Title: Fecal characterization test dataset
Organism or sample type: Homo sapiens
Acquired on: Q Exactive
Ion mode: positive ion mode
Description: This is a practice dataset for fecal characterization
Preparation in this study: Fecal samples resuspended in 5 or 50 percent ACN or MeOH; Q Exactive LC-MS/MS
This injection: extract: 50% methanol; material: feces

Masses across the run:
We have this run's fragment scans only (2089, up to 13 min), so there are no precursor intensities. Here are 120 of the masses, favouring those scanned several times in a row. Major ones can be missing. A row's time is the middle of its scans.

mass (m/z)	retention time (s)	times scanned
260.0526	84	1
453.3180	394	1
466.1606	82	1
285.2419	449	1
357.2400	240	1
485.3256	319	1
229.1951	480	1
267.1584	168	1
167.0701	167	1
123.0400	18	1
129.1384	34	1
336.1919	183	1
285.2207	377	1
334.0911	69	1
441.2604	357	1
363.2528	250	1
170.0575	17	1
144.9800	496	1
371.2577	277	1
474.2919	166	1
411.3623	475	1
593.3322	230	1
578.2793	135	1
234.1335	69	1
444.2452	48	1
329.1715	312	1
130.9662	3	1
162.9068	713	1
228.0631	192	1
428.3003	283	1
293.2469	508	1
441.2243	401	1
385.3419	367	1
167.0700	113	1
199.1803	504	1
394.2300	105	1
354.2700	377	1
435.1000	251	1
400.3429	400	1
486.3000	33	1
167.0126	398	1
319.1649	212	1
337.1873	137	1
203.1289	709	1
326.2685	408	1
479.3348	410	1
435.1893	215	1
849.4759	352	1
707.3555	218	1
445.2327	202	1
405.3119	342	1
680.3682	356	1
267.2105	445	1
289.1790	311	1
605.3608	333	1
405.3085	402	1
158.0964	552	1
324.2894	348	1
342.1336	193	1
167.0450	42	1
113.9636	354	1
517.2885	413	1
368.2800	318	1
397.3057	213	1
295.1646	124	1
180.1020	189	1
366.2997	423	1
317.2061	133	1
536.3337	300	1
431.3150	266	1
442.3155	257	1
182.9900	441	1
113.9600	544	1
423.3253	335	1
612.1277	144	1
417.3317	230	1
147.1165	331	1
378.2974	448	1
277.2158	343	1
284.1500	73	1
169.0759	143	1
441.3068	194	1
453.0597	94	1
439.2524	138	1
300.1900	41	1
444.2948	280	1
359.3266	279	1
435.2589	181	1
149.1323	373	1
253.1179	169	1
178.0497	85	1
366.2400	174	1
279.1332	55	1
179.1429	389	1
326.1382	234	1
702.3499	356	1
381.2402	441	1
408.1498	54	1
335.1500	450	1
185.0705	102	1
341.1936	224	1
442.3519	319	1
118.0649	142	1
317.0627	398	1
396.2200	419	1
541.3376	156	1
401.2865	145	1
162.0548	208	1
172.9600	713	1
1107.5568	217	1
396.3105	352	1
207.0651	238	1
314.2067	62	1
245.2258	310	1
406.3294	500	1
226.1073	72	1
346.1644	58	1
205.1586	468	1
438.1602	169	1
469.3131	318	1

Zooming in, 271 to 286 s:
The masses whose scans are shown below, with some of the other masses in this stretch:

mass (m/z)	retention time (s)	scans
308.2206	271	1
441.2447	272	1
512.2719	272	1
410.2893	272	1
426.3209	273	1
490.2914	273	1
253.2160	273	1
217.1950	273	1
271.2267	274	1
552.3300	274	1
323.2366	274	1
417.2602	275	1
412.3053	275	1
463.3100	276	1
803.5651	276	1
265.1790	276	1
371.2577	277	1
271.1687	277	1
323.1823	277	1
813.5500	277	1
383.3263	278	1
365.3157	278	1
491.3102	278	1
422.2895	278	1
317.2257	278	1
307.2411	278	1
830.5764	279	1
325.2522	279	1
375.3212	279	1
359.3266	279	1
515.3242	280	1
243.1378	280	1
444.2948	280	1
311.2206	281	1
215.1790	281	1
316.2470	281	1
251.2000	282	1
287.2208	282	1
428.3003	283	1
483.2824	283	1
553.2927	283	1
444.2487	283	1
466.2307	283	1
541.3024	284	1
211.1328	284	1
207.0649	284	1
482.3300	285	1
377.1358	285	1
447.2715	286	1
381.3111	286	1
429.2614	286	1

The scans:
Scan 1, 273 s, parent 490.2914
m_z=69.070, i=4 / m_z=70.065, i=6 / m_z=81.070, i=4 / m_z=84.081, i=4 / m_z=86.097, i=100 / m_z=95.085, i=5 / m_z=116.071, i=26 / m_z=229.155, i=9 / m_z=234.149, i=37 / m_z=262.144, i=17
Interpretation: Ion formula probably C26H40N3O6+. Likely class: Carboxylic acids and derivatives.
Assigned peaks:
69.070 C5H9+
70.065 C4H8N+
86.097 C5H12N+
95.085 C7H11+
116.071 C5H10NO2+
229.155 C11H21N2O3+
234.149 C14H20NO2+
262.144 C15H20NO3+

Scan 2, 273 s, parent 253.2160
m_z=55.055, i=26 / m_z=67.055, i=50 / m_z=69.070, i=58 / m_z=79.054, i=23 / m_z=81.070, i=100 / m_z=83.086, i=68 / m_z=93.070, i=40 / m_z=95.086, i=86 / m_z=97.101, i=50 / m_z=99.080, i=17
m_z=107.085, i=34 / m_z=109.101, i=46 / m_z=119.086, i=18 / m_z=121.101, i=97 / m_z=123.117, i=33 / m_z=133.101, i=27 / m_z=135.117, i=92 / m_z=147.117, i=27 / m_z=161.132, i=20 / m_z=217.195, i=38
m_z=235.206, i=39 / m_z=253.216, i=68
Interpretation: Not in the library, but it fragments like FA 18:2;O offset by -44.0262 = -C2H4O. Formula C16H28O2, [M+H]+.
Assigned peaks:
55.055 C4H7+ (C12H22O2 lost)
67.055 C5H7+ (C11H22O2 lost)
69.070 C5H9+ (C11H20O2 lost)
79.054 C6H7+ (C10H22O2 lost)
81.070 C6H9+ (C10H20O2 lost)
83.086 C6H11+ (C10H18O2 lost)
93.070 C7H9+ (C9H20O2 lost)
95.086 C7H11+ (C9H18O2 lost)
97.101 C7H13+ (C9H16O2 lost)
99.080 C6H11O+ (C10H18O lost)
107.085 C8H11+ (C8H18O2 lost)
109.101 C8H13+ (C8H16O2 lost)
119.086 C9H11+
121.101 C9H13+ (C7H16O2 lost)
123.117 C9H15+ (C7H14O2 lost)
133.101 C10H13+
135.117 C10H15+ (C6H14O2 lost)
217.195 C16H25+ (2 H2O lost)
235.206 C16H27O+ (H2O lost)
253.216 C16H29O2+ precursor

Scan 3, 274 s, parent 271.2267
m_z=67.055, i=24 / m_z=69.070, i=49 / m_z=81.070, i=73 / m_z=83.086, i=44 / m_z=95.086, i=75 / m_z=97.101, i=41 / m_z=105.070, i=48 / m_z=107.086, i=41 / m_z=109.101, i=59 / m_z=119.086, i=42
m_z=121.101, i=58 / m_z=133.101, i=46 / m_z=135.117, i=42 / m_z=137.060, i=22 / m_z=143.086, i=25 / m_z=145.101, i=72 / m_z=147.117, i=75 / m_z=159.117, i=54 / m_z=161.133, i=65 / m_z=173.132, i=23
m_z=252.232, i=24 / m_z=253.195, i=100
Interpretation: Ion formula probably C16H31O3+.
Assigned peaks:
67.055 C5H7+
69.070 C5H9+
81.070 C6H9+ (C10H22O3 lost)
83.086 C6H11+ (C10H20O3 lost)
95.086 C7H11+ (C9H20O3 lost)
97.101 C7H13+ (C9H18O3 lost)
105.070 C8H9+
107.086 C8H11+
109.101 C8H13+ (C8H18O3 lost)
119.086 C9H11+
121.101 C9H13+
133.101 C10H13+
135.117 C10H15+
145.101 C11H13+
147.117 C11H15+
173.132 C13H17+

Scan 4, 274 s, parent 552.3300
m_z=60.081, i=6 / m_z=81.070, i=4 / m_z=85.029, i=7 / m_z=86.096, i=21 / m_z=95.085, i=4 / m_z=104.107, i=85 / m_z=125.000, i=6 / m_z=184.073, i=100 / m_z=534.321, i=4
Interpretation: Tentatively the lipid LPC 18:2;O2 (C26H50NO9P, [M+H]+).
Assigned peaks:
60.081 C3H10N+
85.029 C4H5O2+
86.096 C5H12N+
104.107 C5H14NO+
125.000 C2H6O4P+
184.073 C5H15NO4P+

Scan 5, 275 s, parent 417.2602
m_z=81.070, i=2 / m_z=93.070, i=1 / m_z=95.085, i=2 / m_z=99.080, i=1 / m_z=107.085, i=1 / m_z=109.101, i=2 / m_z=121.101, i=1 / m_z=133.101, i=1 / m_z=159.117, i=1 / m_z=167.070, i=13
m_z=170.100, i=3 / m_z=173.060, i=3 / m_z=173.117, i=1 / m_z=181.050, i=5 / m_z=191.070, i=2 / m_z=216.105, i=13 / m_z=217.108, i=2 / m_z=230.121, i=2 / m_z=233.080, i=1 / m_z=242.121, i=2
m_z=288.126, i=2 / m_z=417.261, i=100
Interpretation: Ion formula probably C23H38NaO5+.
Assigned peaks:
81.070 C6H9+
93.070 C7H9+
95.085 C7H11+
99.080 C6H11O+
107.085 C8H11+
109.101 C8H13+
121.101 C9H13+
133.101 C10H13+
159.117 C12H15+
167.070 C9H11O3+
173.060 C11H9O2+
173.117 C9H17O3+
181.050 C9H9O4+
191.070 C11H11O3+
417.261 C23H38NaO5+ precursor

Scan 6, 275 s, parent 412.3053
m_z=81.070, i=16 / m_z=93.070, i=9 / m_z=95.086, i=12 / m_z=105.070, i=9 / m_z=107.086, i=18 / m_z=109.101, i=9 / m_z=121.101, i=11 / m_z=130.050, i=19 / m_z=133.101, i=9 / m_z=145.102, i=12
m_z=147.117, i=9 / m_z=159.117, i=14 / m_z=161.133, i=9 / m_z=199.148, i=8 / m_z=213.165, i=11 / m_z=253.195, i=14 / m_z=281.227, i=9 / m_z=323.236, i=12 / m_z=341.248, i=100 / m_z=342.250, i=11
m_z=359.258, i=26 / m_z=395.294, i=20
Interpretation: [M+NH4]+ of C23H38O5; best candidate, uncertain: Norcholic acid, CC(CC(=O)O)C1CCC2C3C(O)CC4CC(O)CCC4(C)C3CC(O)C12C. Likely class: Steroids and steroid derivatives.
Structure candidates for C23H38O5 [M+NH4]+, most likely first:
Norcholic acid, CC(CC(=O)O)C1CCC2C3C(O)CC4CC(O)CCC4(C)C3CC(O)C12C (51%)
CC(CCC(=O)O)C1CCC2C1C(O)CC1C2C(O)CC2CC(O)CCC21C (8%)
CC(CCC(=O)O)C1CCC2C3C(O)CC4CC(O)CCC4C3CC(O)C12C (5%)
Noravicholic acid, CC(CC(=O)O)C1C(O)CC2C3C(O)CC4CC(O)CCC4(C)C3CCC21C (4%)
CC(CCC(=O)O)C1C(O)CC2C1CCC1C2C(O)CC2CC(O)CCC21C (4%)
other (28%)
Assigned peaks:
81.070 C6H9+
93.070 C7H9+
95.086 C7H11+
105.070 C8H9+
107.086 C8H11+
109.101 C8H13+
121.101 C9H13+
133.101 C10H13+
145.102 C11H13+
147.117 C11H15+
159.117 C12H15+
161.133 C12H17+
199.148 C15H19+
213.165 C16H21+
281.227 C21H29+
323.236 C23H31O+
341.248 C23H33O2+
359.258 C23H35O3+ (2 H2O + NH3 lost)

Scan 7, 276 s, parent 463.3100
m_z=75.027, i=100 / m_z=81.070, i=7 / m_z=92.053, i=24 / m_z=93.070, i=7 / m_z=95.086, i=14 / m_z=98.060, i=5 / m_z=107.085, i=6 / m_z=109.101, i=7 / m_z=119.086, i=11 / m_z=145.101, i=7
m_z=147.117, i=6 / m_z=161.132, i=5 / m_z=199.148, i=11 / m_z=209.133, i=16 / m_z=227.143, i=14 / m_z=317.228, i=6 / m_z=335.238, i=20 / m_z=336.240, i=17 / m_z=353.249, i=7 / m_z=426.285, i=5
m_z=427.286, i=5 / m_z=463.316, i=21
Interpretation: Fragments with one fitting formula: 147.117 C11H15+, 145.101 C11H13+, 119.086 C9H11+, 109.101 C8H13+, 107.085 C8H11+, 95.086 C7H11+, 93.070 C7H9+, 81.070 C6H9+.

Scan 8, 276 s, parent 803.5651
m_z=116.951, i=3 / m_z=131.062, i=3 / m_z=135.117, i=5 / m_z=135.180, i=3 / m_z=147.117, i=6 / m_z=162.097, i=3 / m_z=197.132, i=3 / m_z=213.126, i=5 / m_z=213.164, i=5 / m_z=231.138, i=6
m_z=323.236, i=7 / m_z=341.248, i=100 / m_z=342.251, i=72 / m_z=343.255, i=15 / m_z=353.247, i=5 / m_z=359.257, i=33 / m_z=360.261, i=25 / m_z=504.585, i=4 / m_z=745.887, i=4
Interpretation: Fragments with one fitting formula: 147.117 C11H15+, 135.117 C10H15+.

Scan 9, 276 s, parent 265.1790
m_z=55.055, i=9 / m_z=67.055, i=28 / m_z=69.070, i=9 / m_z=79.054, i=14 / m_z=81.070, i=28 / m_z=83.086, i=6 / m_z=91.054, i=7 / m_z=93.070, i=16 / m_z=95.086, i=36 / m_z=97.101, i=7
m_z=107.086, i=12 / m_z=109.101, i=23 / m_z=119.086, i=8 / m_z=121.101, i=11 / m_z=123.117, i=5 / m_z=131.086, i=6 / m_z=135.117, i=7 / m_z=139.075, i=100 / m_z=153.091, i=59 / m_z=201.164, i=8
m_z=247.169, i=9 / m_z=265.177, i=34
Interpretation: The ion is C16H25O3+.
Assigned peaks:
55.055 C4H7+
67.055 C5H7+ (C11H18O3 lost)
69.070 C5H9+ (C11H16O3 lost)
79.054 C6H7+ (C10H18O3 lost)
81.070 C6H9+ (C10H16O3 lost)
83.086 C6H11+ (C10H14O3 lost)
91.054 C7H7+ (C9H18O3 lost)
93.070 C7H9+ (C9H16O3 lost)
95.086 C7H11+ (C9H14O3 lost)
97.101 C7H13+ (C9H12O3 lost)
107.086 C8H11+ (C8H14O3 lost)
109.101 C8H13+ (C8H12O3 lost)
119.086 C9H11+ (C7H14O3 lost)
121.101 C9H13+ (C7H12O3 lost)
123.117 C9H15+ (C7H10O3 lost)
131.086 C10H11+ (C6H14O3 lost)
135.117 C10H15+ (C6H10O3 lost)
139.075 C8H11O2+ (C8H14O lost)
153.091 C9H13O2+ (C7H12O lost)
201.164 C15H21+ (CH2O2 + H2O lost)
247.169 C16H23O2+ (H2O lost)
265.177 C16H25O3+ precursor

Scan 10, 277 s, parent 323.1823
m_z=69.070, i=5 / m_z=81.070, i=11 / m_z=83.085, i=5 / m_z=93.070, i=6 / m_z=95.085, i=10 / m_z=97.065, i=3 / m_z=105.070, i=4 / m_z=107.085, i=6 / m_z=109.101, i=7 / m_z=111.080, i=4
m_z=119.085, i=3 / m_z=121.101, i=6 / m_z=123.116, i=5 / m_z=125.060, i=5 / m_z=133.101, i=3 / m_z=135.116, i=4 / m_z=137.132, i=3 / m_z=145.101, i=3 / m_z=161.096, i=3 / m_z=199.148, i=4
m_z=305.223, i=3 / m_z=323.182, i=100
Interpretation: Ion formula probably C16H28NaO5+. This ion alone may not settle the call.
Assigned peaks:
69.070 C5H9+
81.070 C6H9+
83.085 C6H11+
93.070 C7H9+
95.085 C7H11+
97.065 C6H9O+
105.070 C8H9+
107.085 C8H11+
109.101 C8H13+
111.080 C7H11O+
119.085 C9H11+
121.101 C9H13+
123.116 C9H15+
125.060 C7H9O2+ (C9H19NaO3 lost)
133.101 C10H13+
135.116 C10H15+ (C6H13NaO5 lost)
137.132 C10H17+ (C6H11NaO5 lost)
145.101 C11H13+
161.096 C11H13O+
199.148 C15H19+
323.182 C16H28NaO5+ precursor

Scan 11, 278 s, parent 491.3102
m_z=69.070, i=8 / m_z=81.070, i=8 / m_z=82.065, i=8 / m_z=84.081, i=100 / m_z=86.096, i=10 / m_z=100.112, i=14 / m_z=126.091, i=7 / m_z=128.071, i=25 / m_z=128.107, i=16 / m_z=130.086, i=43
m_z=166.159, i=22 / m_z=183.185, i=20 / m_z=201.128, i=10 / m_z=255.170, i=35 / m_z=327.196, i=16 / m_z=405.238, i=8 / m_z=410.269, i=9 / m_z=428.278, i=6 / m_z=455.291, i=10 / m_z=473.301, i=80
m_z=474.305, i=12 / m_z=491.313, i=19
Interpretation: Ion formula probably C27H43N2O6+.
Assigned peaks:
69.070 C5H9+
81.070 C6H9+
82.065 C5H8N+
84.081 C5H10N+
86.096 C5H12N+
100.112 C6H14N+
126.091 C7H12NO+
128.071 C6H10NO2+
128.107 C7H14NO+
130.086 C6H12NO2+
166.159 C11H20N+
183.185 C11H23N2+
201.128 C14H17O+
255.170 C13H23N2O3+
327.196 C21H27O3+ (C6H16N2O3 lost)
405.238 C22H33N2O5+ (C5H10O lost)
410.269 C26H36NO3+
428.278 C26H38NO4+ (CH5NO2 lost)
455.291 C27H39N2O4+ (2 H2O lost)
473.301 C27H41N2O5+ (H2O lost)
491.313 C27H43N2O6+ precursor

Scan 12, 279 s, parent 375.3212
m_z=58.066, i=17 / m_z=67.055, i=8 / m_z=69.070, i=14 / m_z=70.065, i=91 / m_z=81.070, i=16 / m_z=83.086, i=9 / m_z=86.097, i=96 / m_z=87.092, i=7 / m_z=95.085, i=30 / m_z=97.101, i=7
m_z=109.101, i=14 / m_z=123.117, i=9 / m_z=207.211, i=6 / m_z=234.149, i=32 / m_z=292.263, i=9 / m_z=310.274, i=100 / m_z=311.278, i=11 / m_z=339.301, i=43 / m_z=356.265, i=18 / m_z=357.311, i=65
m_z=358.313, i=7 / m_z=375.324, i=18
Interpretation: The ion is C20H43N2O4+.
Assigned peaks:
58.066 C3H8N+
67.055 C5H7+
69.070 C5H9+
70.065 C4H8N+
81.070 C6H9+
83.086 C6H11+
86.097 C5H12N+
87.092 C4H11N2+
95.085 C7H11+
97.101 C7H13+
109.101 C8H13+
123.117 C9H15+
292.263 C19H34NO+
310.274 C19H36NO2+
339.301 C20H39N2O2+ (2 H2O lost)
357.311 C20H41N2O3+ (H2O lost)
375.324 C20H43N2O4+ precursor

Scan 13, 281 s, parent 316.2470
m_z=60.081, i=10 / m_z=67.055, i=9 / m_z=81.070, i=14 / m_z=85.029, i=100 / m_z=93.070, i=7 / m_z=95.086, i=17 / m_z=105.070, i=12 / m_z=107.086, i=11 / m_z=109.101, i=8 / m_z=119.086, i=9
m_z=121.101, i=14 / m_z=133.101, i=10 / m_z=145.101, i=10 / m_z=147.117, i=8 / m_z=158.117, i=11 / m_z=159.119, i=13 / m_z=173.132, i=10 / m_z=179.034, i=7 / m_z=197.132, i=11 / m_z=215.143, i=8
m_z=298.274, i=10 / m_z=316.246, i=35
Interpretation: Lipid: CAR 10:0 (C17H33NO4, [M+H]+).
Assigned peaks:
60.081 C3H10N+
67.055 C5H7+
81.070 C6H9+
85.029 C4H5O2+
93.070 C7H9+
95.086 C7H11+
105.070 C8H9+
107.086 C8H11+
109.101 C8H13+
119.086 C9H11+
121.101 C9H13+
133.101 C10H13+
145.101 C11H13+
147.117 C11H15+
158.117 C8H16NO2+ (C9H18O2 lost)
173.132 C13H17+
316.246 C17H34NO4+ precursor

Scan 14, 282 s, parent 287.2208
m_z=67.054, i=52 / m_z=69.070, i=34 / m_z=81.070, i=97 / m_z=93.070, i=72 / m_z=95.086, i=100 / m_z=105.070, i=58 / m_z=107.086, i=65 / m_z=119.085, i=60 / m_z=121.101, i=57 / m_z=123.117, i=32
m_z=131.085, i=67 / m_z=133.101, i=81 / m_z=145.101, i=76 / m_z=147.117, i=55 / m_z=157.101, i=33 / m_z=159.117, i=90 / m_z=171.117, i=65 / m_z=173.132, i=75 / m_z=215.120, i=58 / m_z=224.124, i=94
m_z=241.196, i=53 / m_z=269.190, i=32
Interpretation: Fragments with one fitting formula: 123.117 C9H15+, 95.086 C7H11+, 81.070 C6H9+, 69.070 C5H9+, 67.054 C5H7+.

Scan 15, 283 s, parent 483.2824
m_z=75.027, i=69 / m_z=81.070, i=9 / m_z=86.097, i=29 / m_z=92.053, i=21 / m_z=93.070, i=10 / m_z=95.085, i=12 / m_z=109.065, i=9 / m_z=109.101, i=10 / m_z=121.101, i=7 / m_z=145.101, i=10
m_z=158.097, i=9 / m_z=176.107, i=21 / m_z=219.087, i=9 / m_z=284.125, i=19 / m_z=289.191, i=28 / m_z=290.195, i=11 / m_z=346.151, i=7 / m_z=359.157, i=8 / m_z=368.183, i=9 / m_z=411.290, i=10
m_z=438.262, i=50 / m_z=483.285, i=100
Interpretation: C26H40N2NaO5+; most likely C26H40N2O5 as [M+Na]+. No structure assigned. This ion alone may not settle the call.
Assigned peaks:
81.070 C6H9+
86.097 C5H12N+
93.070 C7H9+
95.085 C7H11+
109.065 C7H9O+
109.101 C8H13+
121.101 C9H13+
145.101 C11H13+
158.097 C11H12N+
176.107 C11H14NO+
219.087 C10H14NNaO3+•
284.125 C15H19NNaO3+ (C11H21NO2 lost)
289.191 C17H25N2O2+ (C9H15NaO3 lost)
359.157 C17H24N2NaO5+ (C9H16 lost)
368.183 C20H27NNaO4+ (C6H13NO lost)
438.262 C25H37NNaO4+ (CH3NO lost)
483.285 C26H40N2NaO5+ precursor

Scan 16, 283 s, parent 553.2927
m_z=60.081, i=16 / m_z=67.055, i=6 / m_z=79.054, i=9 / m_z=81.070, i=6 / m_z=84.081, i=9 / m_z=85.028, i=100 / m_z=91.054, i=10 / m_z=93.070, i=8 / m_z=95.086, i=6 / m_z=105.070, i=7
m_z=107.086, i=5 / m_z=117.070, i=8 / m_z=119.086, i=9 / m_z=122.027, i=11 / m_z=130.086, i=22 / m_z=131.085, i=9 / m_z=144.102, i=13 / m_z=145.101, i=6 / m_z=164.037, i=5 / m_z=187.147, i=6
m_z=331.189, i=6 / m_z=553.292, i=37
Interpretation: Candidate ion formulas, none certain: C28H45N2O7S+, score 0.32. Fragments with one fitting formula: 145.101 C11H13+, 144.102 C7H14NO2+, 131.085 C10H11+, 130.086 C6H12NO2+, 119.086 C9H11+, 117.070 C9H9+, 107.086 C8H11+, 105.070 C8H9+, 95.086 C7H11+, 93.070 C7H9+, 91.054 C7H7+, 85.028 C4H5O2+, 84.081 C5H10N+, 81.070 C6H9+, 79.054 C6H7+, 67.055 C5H7+, 60.081 C3H10N+. Commonly read as 85.028 (the acylcarnitine marker), though other structures fit.

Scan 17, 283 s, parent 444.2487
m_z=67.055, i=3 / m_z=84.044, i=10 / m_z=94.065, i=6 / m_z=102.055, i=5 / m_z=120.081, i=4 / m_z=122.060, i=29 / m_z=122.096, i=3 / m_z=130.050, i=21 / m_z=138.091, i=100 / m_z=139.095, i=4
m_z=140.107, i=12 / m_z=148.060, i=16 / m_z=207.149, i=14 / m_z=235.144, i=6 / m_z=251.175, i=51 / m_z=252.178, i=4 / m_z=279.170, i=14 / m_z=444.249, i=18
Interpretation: Candidate ion formulas, none certain: C24H34N3O5+, score 0.76. The first would be C24H33N3O5 as [M+H]+. Assuming C24H34N3O5+: peaks explained: 279.170 C15H23N2O3+, 251.175 C14H23N2O2+, 235.144 C13H19N2O2+, 207.149 C12H19N2O+, 148.060 C5H10NO4+, 140.107 C8H14NO+, 138.091 C8H12NO+, 130.050 C5H8NO3+, 122.060 C7H8NO+, 120.081 C8H10N+, 102.055 C4H8NO2+, 94.065 C6H8N+, 84.044 C4H6NO+.

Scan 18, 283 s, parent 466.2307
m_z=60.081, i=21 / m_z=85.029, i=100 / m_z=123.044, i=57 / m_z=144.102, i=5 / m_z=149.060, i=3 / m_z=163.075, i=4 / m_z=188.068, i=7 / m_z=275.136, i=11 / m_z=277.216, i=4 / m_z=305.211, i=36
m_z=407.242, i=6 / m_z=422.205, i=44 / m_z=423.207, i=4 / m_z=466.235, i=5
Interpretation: Fragments with one fitting formula: 144.102 C7H14NO2+, 123.044 C7H7O2+, 85.029 C4H5O2+, 60.081 C3H10N+. Commonly read as 85.029 (the acylcarnitine marker), though other structures fit.

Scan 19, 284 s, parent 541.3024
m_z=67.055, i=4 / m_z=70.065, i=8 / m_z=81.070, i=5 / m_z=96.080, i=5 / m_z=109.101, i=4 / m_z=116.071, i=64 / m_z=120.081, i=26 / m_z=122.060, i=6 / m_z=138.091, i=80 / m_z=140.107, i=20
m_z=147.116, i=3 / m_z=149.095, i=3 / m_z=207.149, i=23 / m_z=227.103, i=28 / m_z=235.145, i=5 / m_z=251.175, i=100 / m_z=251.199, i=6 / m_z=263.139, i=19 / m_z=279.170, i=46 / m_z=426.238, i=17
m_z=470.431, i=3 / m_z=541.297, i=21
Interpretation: C29H41N4O6+; most likely C29H40N4O6 as [M+H]+. No structure assigned.
Assigned peaks:
70.065 C4H8N+
81.070 C6H9+
96.080 C6H10N+
116.071 C5H10NO2+
120.081 C8H10N+
122.060 C7H8NO+
138.091 C8H12NO+
140.107 C8H14NO+
207.149 C12H19N2O+
227.103 C10H15N2O4+
235.145 C13H19N2O2+
251.175 C14H23N2O2+
263.139 C14H19N2O3+
279.170 C15H23N2O3+
426.238 C24H32N3O4+ (C5H9NO2 lost)
541.297 C29H41N4O6+ precursor

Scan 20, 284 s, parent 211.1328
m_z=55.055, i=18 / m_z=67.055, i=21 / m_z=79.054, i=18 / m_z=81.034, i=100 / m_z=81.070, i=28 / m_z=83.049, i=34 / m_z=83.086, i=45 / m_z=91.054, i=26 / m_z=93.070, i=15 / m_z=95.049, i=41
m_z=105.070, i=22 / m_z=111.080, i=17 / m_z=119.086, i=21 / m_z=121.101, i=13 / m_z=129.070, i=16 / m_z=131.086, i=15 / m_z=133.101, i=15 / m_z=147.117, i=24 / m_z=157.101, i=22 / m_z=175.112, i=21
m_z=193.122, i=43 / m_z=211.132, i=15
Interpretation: Level 3: related to the [M+H-H2O]+ ion of Dodecanedioic acid, O=C(O)CCCCCCCCCCC(=O)O, with -H2 (-2.0157 Da). That gives C12H19O3+. The link is tentative.
Assigned peaks:
55.055 C4H7+ (C8H12O3 lost)
67.055 C5H7+ (C7H12O3 lost)
79.054 C6H7+ (C6H12O3 lost)
81.034 C5H5O+ (C7H14O2 lost)
81.070 C6H9+ (C6H10O3 lost)
83.049 C5H7O+ (C7H12O2 lost)
83.086 C6H11+ (C6H8O3 lost)
91.054 C7H7+ (C5H12O3 lost)
93.070 C7H9+ (C5H10O3 lost)
95.049 C6H7O+ (C6H12O2 lost)
105.070 C8H9+ (C4H10O3 lost)
111.080 C7H11O+ (C5H8O2 lost)
119.086 C9H11+ (C3H8O3 lost)
121.101 C9H13+ (C3H6O3 lost)
129.070 C10H9+
131.086 C10H11+
133.101 C10H13+ (C2H6O3 lost)
147.117 C11H15+ (CH2O2 + H2O lost)
157.101 C12H13+ (3 H2O lost)
211.132 C12H19O3+ precursor

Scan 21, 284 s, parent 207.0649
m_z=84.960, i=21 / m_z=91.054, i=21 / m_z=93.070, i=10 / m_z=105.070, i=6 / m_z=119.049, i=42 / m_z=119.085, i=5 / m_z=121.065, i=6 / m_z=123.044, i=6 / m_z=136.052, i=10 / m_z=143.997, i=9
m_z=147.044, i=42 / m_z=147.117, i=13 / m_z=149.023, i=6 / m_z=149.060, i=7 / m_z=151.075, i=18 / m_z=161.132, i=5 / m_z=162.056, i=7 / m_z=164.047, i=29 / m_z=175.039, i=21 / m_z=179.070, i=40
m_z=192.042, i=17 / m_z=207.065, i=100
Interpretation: The ion is C11H11O4+.
Assigned peaks:
91.054 C7H7+ (C4H4O4 lost)
93.070 C7H9+ (C4H2O4 lost)
105.070 C8H9+ (C3H2O4 lost)
119.049 C8H7O+ (C3H4O3 lost)
119.085 C9H11+ (C2O4 lost)
121.065 C8H9O+ (C3H2O3 lost)
123.044 C7H7O2+ (C4H4O2 lost)
136.052 C8H8O2+•
147.044 C9H7O2+ (C2H4O2 lost)
149.023 C8H5O3+ (C3H6O lost)
149.060 C9H9O2+ (C2H2O2 lost)
151.075 C9H11O2+ (C2O2 lost)
164.047 C9H8O3+•
175.039 C10H7O3+ (CH4O lost)
179.070 C10H11O3+ (CO lost)
192.042 C10H8O4+•
207.065 C11H11O4+ precursor

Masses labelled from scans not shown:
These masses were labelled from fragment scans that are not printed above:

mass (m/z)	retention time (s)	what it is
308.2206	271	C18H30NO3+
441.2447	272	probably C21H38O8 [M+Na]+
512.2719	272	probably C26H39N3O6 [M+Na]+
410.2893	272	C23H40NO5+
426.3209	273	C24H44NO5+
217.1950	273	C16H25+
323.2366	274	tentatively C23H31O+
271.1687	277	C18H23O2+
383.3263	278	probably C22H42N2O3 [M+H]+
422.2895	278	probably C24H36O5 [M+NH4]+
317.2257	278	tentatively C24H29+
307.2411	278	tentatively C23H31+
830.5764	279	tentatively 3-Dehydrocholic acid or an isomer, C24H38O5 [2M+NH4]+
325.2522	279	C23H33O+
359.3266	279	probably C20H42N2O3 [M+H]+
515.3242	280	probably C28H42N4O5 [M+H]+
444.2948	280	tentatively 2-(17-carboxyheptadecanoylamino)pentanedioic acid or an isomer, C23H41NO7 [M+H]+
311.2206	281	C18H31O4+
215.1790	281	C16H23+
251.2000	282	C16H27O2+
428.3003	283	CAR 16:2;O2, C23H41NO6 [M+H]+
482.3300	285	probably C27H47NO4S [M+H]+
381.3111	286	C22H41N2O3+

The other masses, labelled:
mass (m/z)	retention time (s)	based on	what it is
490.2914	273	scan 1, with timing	probably [M+H]+ of the molecule that gives 512.2719 (C26H39N3O6)
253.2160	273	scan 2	probably C16H28O2 [M+H]+
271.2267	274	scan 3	tentatively C16H31O3+
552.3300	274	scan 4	tentatively LPC 18:2;O2, C26H50NO9P [M+H]+
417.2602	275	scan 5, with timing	probably [M+Na]+ of the molecule that gives 412.3053 (tentatively Norcholic acid)
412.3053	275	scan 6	tentatively Norcholic acid, C23H38O5 [M+NH4]+
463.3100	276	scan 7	unassigned
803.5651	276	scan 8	unassigned
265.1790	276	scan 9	C16H25O3+
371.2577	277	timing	probably [M+H-2H2O]+ of the molecule that gives 830.5764 (tentatively 3-Dehydrocholic acid or an isomer)
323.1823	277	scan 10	tentatively C16H28NaO5+
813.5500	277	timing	probably [2M+H]+ of the molecule that gives 830.5764 (tentatively 3-Dehydrocholic acid or an isomer)
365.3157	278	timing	probably [M+H-H2O]+ of the molecule that gives 383.3263 (C22H42N2O3)
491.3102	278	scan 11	tentatively C27H43N2O6+
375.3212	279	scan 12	C20H43N2O4+
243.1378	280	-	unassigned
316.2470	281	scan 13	CAR 10:0, C17H33NO4 [M+H]+
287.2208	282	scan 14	unassigned
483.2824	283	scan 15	probably C26H40N2O5 [M+Na]+
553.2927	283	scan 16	unassigned
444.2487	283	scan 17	unassigned
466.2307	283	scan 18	unassigned
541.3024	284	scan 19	probably C29H40N4O6 [M+H]+
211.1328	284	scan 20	C12H19O3+
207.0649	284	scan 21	C11H11O4+
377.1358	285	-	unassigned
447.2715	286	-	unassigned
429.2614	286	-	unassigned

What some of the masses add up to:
- At 272 s, 2 masses probably come from one molecule, C26H39N3O6: 512.2719 [M+Na]+ and 490.2914 [M+H]+.
- At 275 s, 2 masses probably come from one molecule, tentatively Norcholic acid (C23H38O5): 412.3053 [M+NH4]+ and 417.2602 [M+Na]+.
- At 278 s, 2 masses probably come from one molecule, C22H42N2O3: 383.3263 [M+H]+ and 365.3157 [M+H-H2O]+.
- At 279 s, 3 masses probably come from one molecule, tentatively 3-Dehydrocholic acid or an isomer (C24H38O5): 830.5764 [2M+NH4]+, 371.2577 [M+H-2H2O]+ and 813.5500 [2M+H]+.